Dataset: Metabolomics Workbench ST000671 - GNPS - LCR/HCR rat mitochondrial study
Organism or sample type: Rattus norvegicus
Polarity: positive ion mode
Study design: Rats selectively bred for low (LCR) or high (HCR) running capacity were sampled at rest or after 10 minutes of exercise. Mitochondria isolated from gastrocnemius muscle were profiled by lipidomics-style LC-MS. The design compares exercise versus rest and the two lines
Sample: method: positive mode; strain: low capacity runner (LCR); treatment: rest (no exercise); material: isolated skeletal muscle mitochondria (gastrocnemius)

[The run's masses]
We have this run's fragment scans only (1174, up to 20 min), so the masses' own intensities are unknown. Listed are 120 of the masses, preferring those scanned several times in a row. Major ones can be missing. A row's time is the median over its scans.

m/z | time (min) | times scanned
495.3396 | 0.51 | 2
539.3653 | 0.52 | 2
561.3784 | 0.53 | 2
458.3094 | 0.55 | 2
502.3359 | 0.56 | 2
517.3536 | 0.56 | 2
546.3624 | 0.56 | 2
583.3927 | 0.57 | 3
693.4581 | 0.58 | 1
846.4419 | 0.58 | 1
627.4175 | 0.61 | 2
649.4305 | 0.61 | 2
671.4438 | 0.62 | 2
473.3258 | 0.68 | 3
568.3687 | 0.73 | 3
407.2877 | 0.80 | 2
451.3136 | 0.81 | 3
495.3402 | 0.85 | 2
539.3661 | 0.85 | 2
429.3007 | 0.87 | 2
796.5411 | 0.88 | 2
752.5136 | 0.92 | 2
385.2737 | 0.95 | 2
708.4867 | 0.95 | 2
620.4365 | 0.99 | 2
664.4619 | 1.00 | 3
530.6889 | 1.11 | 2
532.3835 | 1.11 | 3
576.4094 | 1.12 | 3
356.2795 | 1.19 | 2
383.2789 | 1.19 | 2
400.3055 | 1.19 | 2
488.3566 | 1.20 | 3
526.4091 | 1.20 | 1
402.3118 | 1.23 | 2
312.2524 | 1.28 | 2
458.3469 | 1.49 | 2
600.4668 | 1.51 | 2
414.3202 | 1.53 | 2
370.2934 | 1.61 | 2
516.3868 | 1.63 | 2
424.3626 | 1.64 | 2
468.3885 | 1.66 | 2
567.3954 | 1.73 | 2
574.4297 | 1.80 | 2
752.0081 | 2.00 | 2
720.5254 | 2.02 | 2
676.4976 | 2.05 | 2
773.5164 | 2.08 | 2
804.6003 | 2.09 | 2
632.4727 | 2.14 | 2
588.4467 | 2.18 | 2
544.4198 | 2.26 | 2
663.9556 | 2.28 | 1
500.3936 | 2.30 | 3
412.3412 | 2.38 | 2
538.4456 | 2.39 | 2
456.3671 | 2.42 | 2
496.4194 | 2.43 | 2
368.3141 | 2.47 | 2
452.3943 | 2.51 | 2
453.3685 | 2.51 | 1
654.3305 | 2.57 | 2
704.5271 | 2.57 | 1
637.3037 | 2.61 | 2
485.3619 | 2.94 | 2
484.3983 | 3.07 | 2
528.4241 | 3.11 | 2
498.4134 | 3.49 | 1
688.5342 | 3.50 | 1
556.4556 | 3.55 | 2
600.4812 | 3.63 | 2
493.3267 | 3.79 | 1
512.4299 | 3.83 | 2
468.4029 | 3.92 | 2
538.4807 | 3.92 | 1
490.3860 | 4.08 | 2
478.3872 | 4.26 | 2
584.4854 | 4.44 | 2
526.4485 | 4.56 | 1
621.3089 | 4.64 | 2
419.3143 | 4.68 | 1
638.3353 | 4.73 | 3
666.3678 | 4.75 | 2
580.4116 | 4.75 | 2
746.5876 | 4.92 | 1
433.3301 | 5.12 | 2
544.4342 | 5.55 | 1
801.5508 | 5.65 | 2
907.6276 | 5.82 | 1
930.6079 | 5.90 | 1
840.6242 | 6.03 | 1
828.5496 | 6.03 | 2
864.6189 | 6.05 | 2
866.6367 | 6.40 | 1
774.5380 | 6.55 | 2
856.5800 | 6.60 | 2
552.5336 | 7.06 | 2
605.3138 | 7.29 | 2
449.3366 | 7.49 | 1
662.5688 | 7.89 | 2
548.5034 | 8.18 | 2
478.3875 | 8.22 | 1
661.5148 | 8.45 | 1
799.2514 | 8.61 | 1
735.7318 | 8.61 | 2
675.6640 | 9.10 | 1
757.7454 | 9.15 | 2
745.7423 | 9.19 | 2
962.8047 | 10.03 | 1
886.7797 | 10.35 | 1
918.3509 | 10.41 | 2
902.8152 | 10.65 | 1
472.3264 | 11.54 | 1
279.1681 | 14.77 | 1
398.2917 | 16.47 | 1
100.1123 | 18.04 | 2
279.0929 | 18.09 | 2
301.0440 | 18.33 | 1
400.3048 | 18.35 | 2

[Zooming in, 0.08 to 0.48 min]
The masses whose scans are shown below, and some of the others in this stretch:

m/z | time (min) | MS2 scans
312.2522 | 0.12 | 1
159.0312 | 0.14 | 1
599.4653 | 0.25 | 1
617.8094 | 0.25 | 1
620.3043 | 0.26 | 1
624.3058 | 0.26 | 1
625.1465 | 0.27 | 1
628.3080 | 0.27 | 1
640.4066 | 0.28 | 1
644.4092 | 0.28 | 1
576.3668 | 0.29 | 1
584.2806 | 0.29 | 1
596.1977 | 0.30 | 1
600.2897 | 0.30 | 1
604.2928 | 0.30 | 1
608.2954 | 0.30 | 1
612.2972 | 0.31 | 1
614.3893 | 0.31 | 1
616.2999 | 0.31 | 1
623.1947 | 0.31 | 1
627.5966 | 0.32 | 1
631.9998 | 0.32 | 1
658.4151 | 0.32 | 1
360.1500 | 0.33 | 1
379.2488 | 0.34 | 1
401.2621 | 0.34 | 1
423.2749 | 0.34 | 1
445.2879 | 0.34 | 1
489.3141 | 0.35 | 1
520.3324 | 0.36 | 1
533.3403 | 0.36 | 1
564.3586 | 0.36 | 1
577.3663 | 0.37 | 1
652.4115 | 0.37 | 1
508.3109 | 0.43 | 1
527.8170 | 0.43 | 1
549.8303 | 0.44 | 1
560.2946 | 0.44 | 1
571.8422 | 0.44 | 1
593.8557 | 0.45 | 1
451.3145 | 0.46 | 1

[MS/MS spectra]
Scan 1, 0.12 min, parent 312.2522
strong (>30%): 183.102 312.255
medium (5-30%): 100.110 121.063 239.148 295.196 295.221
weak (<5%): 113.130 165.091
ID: [M+NH4]+ of C18H30O3, probably NP-40, CC(C)(C)CC(C)(C)c1ccc(OCCOCCO)cc1.
Ranked candidates for C18H30O3 [M+NH4]+: NP-40, CC(C)(C)CC(C)(C)c1ccc(OCCOCCO)cc1 (76%); not listed (24%)
Peak formulas, by exact mass: 312.255 C18H34NO3+ (precursor); 183.102 C10H15O3+ (*c1ccc(OCCOCCO)cc1)

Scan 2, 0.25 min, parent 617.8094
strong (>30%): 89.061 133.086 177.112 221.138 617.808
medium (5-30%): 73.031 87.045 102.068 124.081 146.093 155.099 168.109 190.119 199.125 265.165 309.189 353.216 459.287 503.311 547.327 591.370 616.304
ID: Low-mass fragments fit 133.086 C6H13O3+, 87.045 C4H7O2+. Commonly read as 133.086 (polyethylene glycol unit), though other structures fit.

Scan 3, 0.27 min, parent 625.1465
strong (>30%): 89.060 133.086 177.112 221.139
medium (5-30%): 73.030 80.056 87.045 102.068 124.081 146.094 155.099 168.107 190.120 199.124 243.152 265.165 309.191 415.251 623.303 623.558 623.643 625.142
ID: Low-mass fragments fit 89.060 C4H9O2+, 87.045 C4H7O2+. Commonly read as 89.060 (polyethylene glycol unit), though other structures fit.

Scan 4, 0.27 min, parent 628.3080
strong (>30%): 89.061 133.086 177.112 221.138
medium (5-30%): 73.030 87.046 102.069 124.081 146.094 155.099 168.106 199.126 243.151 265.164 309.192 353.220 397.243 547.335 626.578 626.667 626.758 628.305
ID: Low-mass fragments fit 133.086 C6H13O3+. Commonly read as 133.086 (polyethylene glycol unit), though other structures fit.

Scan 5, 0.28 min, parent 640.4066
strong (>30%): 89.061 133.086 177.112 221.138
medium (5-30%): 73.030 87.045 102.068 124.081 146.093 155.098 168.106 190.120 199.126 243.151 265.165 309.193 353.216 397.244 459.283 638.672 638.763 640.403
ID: Low-mass fragments fit 89.061 C4H9O2+, 87.045 C4H7O2+. Commonly read as 89.061 (polyethylene glycol unit), though other structures fit.

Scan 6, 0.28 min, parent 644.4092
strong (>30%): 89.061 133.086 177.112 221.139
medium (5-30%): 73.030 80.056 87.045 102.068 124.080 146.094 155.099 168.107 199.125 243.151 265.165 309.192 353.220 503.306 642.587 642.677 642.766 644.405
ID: Low-mass fragments fit 133.086 C6H13O3+. Commonly read as 133.086 (polyethylene glycol unit), though other structures fit.

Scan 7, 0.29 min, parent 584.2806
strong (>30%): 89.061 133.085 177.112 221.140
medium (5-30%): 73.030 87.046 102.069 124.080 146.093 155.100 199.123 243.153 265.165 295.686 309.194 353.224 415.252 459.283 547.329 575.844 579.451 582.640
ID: Low-mass fragments fit 146.093 C5H12N3O2+.

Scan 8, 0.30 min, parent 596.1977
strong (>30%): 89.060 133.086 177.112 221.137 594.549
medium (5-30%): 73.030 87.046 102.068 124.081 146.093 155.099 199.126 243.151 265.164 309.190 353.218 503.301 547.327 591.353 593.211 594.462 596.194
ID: Low-mass fragments fit 133.086 C6H13O3+, 89.060 C4H9O2+. Commonly read as 133.086 (polyethylene glycol unit), 89.060 (polyethylene glycol unit), though other structures fit.

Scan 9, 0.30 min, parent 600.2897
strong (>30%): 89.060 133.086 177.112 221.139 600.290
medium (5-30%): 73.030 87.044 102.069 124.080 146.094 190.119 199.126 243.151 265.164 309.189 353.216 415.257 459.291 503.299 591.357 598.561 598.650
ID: Tentative composition C31H42N3O9+. The call may need more than this one scan.
Peak formulas, by exact mass: 600.290 C31H42N3O9+ (precursor); 459.291 C29H37N3O2+•; 415.257 C21H37NO7+•; 353.216 C16H33O8+; 265.164 C12H25O6+; 190.119 C7H16N3O3+; 87.044 C4H7O2+

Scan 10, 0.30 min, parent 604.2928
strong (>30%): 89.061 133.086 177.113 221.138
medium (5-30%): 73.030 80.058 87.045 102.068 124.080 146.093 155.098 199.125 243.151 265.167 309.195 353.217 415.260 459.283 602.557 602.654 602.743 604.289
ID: Low-mass fragments fit 133.086 C6H13O3+, 87.045 C4H7O2+. Commonly read as 133.086 (polyethylene glycol unit), though other structures fit.

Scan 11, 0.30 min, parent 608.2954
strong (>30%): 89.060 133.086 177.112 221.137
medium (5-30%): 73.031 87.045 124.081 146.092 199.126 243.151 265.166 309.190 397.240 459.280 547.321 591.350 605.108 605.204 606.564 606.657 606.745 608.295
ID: Low-mass fragments fit 146.092 C5H12N3O2+, 133.086 C6H13O3+, 89.060 C4H9O2+. Commonly read as 133.086 (polyethylene glycol unit), 89.060 (polyethylene glycol unit), though other structures fit.

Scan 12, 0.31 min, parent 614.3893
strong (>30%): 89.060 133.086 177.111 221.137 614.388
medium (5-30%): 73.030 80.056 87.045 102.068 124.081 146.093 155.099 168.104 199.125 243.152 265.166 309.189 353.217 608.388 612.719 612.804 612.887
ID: Low-mass fragments fit 89.060 C4H9O2+, 87.045 C4H7O2+. Commonly read as 89.060 (polyethylene glycol unit), though other structures fit.

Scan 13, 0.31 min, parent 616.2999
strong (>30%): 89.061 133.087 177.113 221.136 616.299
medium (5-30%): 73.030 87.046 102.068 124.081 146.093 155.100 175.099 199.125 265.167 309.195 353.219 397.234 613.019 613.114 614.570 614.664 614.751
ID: Low-mass fragments fit 133.087 C6H13O3+, 89.061 C4H9O2+. Commonly read as 133.087 (polyethylene glycol unit), 89.061 (polyethylene glycol unit), though other structures fit.

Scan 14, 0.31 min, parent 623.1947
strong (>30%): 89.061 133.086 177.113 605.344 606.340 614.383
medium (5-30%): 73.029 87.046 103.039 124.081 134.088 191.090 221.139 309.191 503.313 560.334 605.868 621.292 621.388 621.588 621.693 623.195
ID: Low-mass fragments fit 133.086 C6H13O3+, 103.039 C4H7O3+, 73.029 C3H5O2+. Commonly read as 133.086 (polyethylene glycol unit), though other structures fit.

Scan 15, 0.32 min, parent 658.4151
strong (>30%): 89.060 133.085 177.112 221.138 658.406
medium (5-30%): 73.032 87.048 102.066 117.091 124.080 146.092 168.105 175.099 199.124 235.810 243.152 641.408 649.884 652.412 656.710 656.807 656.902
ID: Low-mass fragments fit 146.092 C5H12N3O2+, 117.091 C6H13O2+, 102.066 C3H8N3O+, 89.060 C4H9O2+. Commonly read as 89.060 (polyethylene glycol unit), though other structures fit.

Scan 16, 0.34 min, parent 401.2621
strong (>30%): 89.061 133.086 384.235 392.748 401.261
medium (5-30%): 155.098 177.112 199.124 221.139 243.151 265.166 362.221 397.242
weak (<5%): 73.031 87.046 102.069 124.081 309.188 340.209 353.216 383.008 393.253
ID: Low-mass fragments fit 133.086 C6H13O3+, 89.061 C4H9O2+. Commonly read as 133.086 (polyethylene glycol unit), 89.061 (polyethylene glycol unit), though other structures fit.

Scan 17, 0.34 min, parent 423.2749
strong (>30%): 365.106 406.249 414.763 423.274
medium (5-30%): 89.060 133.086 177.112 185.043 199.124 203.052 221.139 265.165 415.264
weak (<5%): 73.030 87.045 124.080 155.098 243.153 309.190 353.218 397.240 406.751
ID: Mass differences fit NH3 to 406.249. Low-mass fragments fit 133.086 C6H13O3+, 89.060 C4H9O2+. Commonly read as 133.086 (polyethylene glycol unit), 89.060 (polyethylene glycol unit), though other structures fit.

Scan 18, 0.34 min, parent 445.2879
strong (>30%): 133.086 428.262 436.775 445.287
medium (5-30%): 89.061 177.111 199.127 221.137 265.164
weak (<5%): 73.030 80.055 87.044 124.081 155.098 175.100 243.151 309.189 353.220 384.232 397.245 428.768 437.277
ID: Mass differences fit NH3 to 428.262. Low-mass fragments fit 133.086 C6H13O3+, 89.061 C4H9O2+. Commonly read as 133.086 (polyethylene glycol unit), 89.061 (polyethylene glycol unit), though other structures fit.

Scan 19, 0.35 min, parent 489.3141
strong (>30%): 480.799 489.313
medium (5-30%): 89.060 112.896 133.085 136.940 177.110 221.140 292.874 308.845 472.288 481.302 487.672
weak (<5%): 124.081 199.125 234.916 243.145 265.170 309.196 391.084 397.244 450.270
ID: Mass differences fit NH3 to 472.288. Low-mass fragments fit 89.060 C4H9O2+.

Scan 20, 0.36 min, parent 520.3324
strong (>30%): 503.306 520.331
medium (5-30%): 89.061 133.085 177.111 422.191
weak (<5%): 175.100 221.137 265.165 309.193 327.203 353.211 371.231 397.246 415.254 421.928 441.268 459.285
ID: [M+NH4]+ of C22H46O12, probably undecaethylene glycol, OCCOCCOCCOCCOCCOCCOCCOCCOCCOCCOCCO.
Ranked candidates for C22H46O12 [M+NH4]+: undecaethylene glycol, OCCOCCOCCOCCOCCOCCOCCOCCOCCOCCOCCO (84%); not listed (16%)
Peak formulas, by exact mass: 520.331 C22H50NO12+ (precursor); 503.306 C22H47O12+ (NH3 lost); 415.254 C18H39O10+ (*OCCOCCOCCOCCOCCOCCOCCOCCOCCO); 177.111 C8H17O4+ (*CCOCCOCCOCCO); 133.085 C6H13O3+ (*CCOCCOCCO); 89.061 C4H9O2+ (*CCOCCO)

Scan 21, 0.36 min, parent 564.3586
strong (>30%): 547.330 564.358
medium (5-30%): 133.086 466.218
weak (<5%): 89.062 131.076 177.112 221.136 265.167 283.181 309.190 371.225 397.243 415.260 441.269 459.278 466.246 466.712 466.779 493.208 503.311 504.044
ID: Tentative composition C24H54NO13+. The call may need more than this one scan.
Ranked candidates for C24H50O13 [M+NH4]+: dodecaethylene glycol, OCCOCCOCCOCCOCCOCCOCCOCCOCCOCCOCCOCCO (46%); not listed (54%)
Peak formulas, by exact mass: 564.358 C24H54NO13+ (precursor); 547.330 C24H51O13+ (NH3 lost); 177.112 C8H17O4+; 133.086 C6H13O3+

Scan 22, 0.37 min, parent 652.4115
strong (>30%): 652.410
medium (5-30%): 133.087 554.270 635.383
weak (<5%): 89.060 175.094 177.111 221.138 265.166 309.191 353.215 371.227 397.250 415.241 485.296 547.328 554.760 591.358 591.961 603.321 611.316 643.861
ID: Tentatively HO-PEG14-OH, OCCOCCOCCOCCOCCOCCOCCOCCOCCOCCOCCOCCOCCOCCO (C28H58O15, [M+NH4]+).
Ranked candidates for C28H58O15 [M+NH4]+: HO-PEG14-OH, OCCOCCOCCOCCOCCOCCOCCOCCOCCOCCOCCOCCOCCOCCO (61%); not listed (39%)
Peak formulas, by exact mass: 652.410 C28H62NO15+ (precursor); 635.383 C28H59O15+ (NH3 lost); 591.358 C26H55O14+ (C2H7NO lost); 265.166 C12H25O6+; 221.138 C10H21O5+; 133.087 C6H13O3+; 89.060 C4H9O2+

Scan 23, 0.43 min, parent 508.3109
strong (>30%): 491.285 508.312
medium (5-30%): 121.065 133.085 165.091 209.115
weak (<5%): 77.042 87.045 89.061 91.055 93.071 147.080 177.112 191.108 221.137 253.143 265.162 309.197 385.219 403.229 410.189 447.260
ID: Tentatively OCCOCCOCCOCCOCCOCCOCCOCCOCCOc1ccccc1 (C24H42O10, [M+NH4]+).
Ranked candidates for C24H42O10 [M+NH4]+: OCCOCCOCCOCCOCCOCCOCCOCCOCCOc1ccccc1 (68%); not listed (32%)
Peak formulas, by exact mass: 508.312 C24H46NO10+ (precursor); 491.285 C24H43O10+ (NH3 lost); 177.112 C8H17O4+; 165.091 C10H13O2+; 133.085 C6H13O3+; 121.065 C8H9O+

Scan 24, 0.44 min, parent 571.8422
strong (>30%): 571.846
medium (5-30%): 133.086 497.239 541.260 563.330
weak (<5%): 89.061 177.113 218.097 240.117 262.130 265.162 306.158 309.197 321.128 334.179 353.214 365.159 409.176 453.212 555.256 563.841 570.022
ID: Low-mass fragments fit 133.086 C6H13O3+, 89.061 C4H9O2+. Commonly read as 133.086 (polyethylene glycol unit), 89.061 (polyethylene glycol unit), though other structures fit.

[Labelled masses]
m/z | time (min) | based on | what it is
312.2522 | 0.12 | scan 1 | likely NP-40, C18H30O3 [M+NH4]+, usually a lab contaminant
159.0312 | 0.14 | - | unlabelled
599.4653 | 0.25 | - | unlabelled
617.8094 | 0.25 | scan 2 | unlabelled
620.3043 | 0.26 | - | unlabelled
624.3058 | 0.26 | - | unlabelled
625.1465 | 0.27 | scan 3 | unlabelled
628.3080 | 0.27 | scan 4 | unlabelled
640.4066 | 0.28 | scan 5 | unlabelled
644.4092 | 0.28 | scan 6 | unlabelled
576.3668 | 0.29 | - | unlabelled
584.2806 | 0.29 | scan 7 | unlabelled
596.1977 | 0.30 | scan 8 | unlabelled
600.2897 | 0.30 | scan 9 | tentatively C31H42N3O9+
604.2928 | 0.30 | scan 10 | unlabelled
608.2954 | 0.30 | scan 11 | unlabelled
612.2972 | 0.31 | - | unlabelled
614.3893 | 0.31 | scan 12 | unlabelled
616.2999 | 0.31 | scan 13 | unlabelled
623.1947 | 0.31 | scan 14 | unlabelled
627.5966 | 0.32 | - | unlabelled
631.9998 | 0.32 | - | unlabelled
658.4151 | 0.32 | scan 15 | unlabelled
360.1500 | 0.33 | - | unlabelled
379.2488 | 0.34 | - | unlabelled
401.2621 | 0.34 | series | likely an ethoxylated polymer, one of a series 44.026 Da apart in neutral mass
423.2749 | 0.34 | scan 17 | unlabelled
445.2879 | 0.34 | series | likely an ethoxylated polymer, one of a series 44.026 Da apart in neutral mass
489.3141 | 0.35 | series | likely an ethoxylated polymer, one of a series 44.026 Da apart in neutral mass
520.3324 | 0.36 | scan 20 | likely undecaethylene glycol, C22H46O12 [M+NH4]+, usually a lab contaminant
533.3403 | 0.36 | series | likely an ethoxylated polymer, one of a series 44.026 Da apart in neutral mass
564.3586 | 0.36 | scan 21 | tentatively C24H54NO13+
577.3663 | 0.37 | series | likely an ethoxylated polymer, one of a series 44.026 Da apart in neutral mass
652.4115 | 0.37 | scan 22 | tentatively HO-PEG14-OH, C28H58O15 [M+NH4]+, usually a lab contaminant
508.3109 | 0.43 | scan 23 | tentatively OCCOCCOCCOCCOCCOCCOCCOCCOCCOc1ccccc1, C24H42O10 [M+NH4]+, usually a lab contaminant
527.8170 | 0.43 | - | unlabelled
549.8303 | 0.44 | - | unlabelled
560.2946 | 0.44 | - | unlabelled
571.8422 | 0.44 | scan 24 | unlabelled
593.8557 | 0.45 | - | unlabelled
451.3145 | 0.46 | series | likely an ethoxylated polymer, one of a series 44.026 Da apart in neutral mass